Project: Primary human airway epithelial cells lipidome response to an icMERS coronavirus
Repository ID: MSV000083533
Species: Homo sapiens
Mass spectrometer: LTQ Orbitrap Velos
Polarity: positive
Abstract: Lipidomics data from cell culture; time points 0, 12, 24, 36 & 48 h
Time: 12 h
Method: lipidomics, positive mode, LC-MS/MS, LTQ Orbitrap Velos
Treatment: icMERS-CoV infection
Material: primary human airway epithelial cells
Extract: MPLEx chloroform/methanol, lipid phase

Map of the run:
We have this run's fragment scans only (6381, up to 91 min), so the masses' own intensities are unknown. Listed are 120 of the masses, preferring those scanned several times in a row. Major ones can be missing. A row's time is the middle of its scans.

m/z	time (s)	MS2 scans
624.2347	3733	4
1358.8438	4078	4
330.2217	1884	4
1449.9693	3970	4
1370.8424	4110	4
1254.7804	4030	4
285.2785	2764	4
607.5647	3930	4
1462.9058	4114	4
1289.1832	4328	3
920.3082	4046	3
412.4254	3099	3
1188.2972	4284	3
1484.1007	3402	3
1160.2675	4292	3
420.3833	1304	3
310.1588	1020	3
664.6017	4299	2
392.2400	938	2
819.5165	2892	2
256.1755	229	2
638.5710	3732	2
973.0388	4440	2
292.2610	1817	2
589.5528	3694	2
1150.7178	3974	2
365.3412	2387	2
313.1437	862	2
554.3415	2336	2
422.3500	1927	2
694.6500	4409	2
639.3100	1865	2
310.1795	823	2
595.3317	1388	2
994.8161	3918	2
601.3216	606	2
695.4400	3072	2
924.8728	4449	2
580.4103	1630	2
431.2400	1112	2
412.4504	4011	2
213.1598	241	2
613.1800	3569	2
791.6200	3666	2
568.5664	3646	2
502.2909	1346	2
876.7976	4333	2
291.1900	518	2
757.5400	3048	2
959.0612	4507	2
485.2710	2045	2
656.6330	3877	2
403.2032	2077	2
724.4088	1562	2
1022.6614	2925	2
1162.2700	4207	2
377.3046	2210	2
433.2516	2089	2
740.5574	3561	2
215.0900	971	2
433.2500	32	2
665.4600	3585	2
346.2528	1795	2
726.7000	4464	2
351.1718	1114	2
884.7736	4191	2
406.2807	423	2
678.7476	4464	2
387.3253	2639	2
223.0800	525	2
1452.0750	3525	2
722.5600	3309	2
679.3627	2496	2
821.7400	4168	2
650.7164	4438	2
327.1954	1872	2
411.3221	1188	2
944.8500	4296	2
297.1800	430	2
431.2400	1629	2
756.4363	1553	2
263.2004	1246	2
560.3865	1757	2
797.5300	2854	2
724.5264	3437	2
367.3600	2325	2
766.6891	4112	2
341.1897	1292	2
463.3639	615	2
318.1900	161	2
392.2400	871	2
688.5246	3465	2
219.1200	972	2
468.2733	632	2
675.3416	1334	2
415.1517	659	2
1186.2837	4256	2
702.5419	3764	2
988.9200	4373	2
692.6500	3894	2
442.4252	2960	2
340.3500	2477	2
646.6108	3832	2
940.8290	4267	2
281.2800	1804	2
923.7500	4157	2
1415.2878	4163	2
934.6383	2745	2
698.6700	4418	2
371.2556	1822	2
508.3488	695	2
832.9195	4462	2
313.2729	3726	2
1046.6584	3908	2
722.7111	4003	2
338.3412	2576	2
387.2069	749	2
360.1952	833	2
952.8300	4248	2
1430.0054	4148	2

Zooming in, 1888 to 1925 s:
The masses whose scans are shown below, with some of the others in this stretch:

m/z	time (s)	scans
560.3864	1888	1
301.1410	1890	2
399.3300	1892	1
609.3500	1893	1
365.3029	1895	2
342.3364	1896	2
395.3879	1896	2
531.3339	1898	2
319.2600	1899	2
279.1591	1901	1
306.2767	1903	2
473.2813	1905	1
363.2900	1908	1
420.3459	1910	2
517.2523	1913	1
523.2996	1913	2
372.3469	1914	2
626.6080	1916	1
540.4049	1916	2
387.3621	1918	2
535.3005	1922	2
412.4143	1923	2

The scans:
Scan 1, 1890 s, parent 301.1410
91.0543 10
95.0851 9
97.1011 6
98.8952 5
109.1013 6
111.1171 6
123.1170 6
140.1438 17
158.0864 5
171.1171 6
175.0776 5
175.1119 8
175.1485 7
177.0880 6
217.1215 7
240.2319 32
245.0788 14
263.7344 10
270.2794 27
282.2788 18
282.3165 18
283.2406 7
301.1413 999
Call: Best ion formula, uncertain: C16H22NaO4+.

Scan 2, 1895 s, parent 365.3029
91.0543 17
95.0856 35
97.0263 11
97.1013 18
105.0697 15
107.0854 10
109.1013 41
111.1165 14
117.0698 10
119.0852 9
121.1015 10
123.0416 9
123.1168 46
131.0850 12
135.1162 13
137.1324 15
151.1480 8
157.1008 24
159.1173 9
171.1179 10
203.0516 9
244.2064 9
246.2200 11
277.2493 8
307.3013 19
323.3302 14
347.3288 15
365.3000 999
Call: By mass alone: 159.1173 C12H15+, 157.1008 C12H13+, 151.1480 C11H19+, 137.1324 C10H17+, 135.1162 C10H15+, 131.0850 C10H11+, 123.1168 C9H15+, 121.1015 C9H13+, 119.0852 C9H11+, 117.0698 C9H9+, 111.1165 C8H15+, 109.1013 C8H13+, 107.0854 C8H11+, 105.0697 C8H9+, 97.1013 C7H13+, 95.0856 C7H11+, 91.0543 C7H7+.

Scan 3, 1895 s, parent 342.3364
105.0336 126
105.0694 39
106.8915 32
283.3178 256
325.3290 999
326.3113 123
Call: The ion is C21H44NO2+. This scan alone may not settle the call. Some main peaks are unassigned, so the spectrum may be mixed.

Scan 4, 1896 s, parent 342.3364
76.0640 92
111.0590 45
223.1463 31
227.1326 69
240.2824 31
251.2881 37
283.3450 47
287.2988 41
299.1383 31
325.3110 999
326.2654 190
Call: The ion is C21H44NO2+.
Peaks: 325.3110: C21H41O2+ (loss of NH3)

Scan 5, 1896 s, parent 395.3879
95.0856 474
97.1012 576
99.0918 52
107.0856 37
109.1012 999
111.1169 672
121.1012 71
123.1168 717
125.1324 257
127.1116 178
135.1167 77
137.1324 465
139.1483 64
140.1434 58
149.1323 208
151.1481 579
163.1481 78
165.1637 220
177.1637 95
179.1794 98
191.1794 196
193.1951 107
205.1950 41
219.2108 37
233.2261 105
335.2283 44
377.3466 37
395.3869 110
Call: Likely formula C26H50O2 ([M+H]+, ion C26H51O2+).
Peaks: 395.3869: C26H51O2+ (precursor); 205.1950: C15H25+; 193.1951: C14H25+; 191.1794: C14H23+; 179.1794: C13H23+; 177.1637: C13H21+; 165.1637: C12H21+; 163.1481: C12H19+; 151.1481: C11H19+; 149.1323: C11H17+; 139.1483: C10H19+; 137.1324: C10H17+; 135.1167: C10H15+; 127.1116: C8H15O+; 125.1324: C9H17+; 123.1168: C9H15+; 121.1012: C9H13+; 111.1169: C8H15+; 109.1012: C8H13+; 97.1012: C7H13+; 95.0856: C7H11+

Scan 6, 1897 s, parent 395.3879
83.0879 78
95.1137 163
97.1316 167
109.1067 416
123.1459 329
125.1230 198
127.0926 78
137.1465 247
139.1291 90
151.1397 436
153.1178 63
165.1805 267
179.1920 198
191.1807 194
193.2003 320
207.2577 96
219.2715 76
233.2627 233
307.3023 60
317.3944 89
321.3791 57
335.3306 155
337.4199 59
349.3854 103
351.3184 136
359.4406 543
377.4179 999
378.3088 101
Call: The ion is C26H51O2+. This scan alone may not settle the call. Some main peaks are unassigned, so the spectrum may be mixed.

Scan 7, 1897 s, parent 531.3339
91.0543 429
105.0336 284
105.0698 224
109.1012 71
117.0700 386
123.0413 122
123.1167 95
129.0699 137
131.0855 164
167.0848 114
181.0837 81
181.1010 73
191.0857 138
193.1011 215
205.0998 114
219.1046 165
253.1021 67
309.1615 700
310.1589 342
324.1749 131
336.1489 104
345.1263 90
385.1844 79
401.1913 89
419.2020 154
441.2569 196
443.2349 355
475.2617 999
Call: By mass alone: 131.0855 C10H11+, 129.0699 C10H9+, 123.1167 C9H15+, 117.0700 C9H9+, 109.1012 C8H13+, 105.0698 C8H9+, 91.0543 C7H7+.

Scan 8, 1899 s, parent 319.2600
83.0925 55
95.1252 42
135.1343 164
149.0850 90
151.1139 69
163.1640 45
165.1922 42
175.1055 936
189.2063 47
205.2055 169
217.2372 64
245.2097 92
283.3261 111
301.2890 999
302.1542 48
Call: The ion is C19H36NaO2+. Another ion of the same compound would help confirm this. Some main peaks are unassigned, so the spectrum may be mixed.

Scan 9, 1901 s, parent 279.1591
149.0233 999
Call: Likely formula C16H22O4 ([M+H]+, ion C16H23O4+). Class: Benzene and substituted derivatives.
Peaks: 149.0233: C8H5O3+

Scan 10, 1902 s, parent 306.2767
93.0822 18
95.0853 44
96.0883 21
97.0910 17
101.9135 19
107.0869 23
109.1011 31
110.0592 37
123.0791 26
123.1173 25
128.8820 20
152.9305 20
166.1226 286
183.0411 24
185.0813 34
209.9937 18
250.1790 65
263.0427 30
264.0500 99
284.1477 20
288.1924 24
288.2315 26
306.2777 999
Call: By mass alone: 95.0853 C7H11+.

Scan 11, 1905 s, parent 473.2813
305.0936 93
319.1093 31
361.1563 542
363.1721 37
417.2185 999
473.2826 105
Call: Likely formula C28H41O4P ([M+H]+, ion C28H42O4P+). Class: Organic phosphoric acids and derivatives.
Peaks: 473.2826: C28H42O4P+ (precursor); 417.2185: C24H34O4P+ (loss of C4H8); 361.1563: C20H26O4P+; 305.0936: C16H18O4P+
Structure candidates for C28H41O4P [M+H]+, most likely first: CC(C)(C)c1cc2c(c(C(C)(C)C)c1)OP(=O)(O)Oc1c-2cc(C(C)(C)C)cc1C(C)(C)C: 0.49; CCCc1cc2c(c(C(C)(C)C)c1)OP(=O)(O)Oc1c(cc(CCC)cc1C(C)(C)C)CC2: 0.03; other: 0.48

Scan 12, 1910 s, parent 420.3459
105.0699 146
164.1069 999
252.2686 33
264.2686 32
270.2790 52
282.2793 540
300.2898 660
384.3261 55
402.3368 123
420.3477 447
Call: Likely formula C26H45NO3 ([M+H]+, ion C26H46NO3+).
Peaks: 420.3477: C26H46NO3+ (precursor); 402.3368: C26H44NO2+ (loss of H2O); 384.3261: C26H42NO+ (loss of 2 H2O); 300.2898: C18H38NO2+; 282.2793: C18H36NO+; 270.2790: C17H36NO+; 164.1069: C10H14NO+; 105.0699: C8H9+

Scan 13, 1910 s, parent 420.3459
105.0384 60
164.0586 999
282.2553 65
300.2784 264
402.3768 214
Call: The ion is C26H46NO3+. This scan alone may not settle the call. Some main peaks are unassigned, so the spectrum may be mixed.

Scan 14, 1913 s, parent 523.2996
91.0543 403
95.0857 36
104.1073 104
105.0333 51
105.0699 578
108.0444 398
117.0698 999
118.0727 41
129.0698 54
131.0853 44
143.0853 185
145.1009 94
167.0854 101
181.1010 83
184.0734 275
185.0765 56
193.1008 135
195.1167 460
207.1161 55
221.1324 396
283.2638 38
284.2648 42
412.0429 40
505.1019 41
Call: By mass alone: 145.1009 C11H13+, 143.0853 C11H11+, 129.0698 C10H9+, 117.0698 C9H9+, 105.0699 C8H9+, 104.1073 C5H14NO+, 91.0543 C7H7+. Candidate ion formulas, none certain: C27H43N2O8+, score 0.11.

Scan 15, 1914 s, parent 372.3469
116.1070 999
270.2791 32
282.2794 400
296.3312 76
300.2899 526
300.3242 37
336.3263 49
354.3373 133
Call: Likely formula C22H45NO3 ([M+H]+, ion C22H46NO3+).
Peaks: 354.3373: C22H44NO2+ (loss of H2O); 336.3263: C22H42NO+ (loss of 2 H2O); 300.2899: C18H38NO2+ (loss of C4H8O); 296.3312: C20H42N+ (loss of C2H4O3); 282.2794: C18H36NO+ (loss of C4H10O2); 116.1070: C6H14NO+

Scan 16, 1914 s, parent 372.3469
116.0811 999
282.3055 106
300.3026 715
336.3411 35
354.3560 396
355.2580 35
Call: Best ion formula, uncertain: C22H46NO3+. Some main peaks are unassigned, so the spectrum may be mixed.

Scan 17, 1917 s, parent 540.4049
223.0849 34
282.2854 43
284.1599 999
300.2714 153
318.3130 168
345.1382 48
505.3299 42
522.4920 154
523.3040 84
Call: Best ion formula, uncertain: C34H54NO4+. This scan alone may not settle the call. Some main peaks are unassigned, so the spectrum may be mixed.

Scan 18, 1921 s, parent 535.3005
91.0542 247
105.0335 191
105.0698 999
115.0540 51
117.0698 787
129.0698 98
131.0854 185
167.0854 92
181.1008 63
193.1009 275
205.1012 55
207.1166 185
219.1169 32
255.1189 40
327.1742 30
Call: By mass alone: 131.0854 C10H11+, 129.0698 C10H9+, 117.0698 C9H9+, 115.0540 C9H7+, 105.0698 C8H9+, 91.0542 C7H7+. Candidate ion formulas, none certain: C28H43N2O8+, score 0.28.

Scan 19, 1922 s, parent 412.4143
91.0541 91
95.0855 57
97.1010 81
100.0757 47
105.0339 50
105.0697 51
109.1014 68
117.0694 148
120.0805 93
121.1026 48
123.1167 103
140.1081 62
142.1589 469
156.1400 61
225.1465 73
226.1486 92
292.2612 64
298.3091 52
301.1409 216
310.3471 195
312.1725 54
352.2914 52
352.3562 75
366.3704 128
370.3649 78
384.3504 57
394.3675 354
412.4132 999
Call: Best ion formula, uncertain: C26H54NO2+.

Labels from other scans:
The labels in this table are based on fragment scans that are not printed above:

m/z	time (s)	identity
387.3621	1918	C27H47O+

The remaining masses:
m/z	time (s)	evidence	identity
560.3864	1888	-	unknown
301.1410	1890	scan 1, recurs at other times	tentatively C16H22NaO4+ (perhaps background, or a peak's tail)
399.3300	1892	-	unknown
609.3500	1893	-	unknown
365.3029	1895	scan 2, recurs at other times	unknown (perhaps background, or a peak's tail)
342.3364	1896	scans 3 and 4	probably C21H44NO2+ (the spectrum may be mixed)
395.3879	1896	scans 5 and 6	probably C26H50O2 [M+H]+
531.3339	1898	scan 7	unknown
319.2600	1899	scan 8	probably C19H36NaO2+ (the spectrum may be mixed)
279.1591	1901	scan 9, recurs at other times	probably C16H22O4 [M+H]+ (perhaps background, or a peak's tail)
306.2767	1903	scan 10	unknown
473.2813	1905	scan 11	probably C28H41O4P [M+H]+
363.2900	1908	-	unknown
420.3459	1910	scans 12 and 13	probably C26H45NO3 [M+H]+
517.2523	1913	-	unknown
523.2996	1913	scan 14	unknown
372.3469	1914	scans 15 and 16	probably C22H45NO3 [M+H]+
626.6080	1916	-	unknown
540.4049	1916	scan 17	tentatively C34H54NO4+ (the spectrum may be mixed)
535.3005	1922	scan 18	unknown
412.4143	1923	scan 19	tentatively C26H54NO2+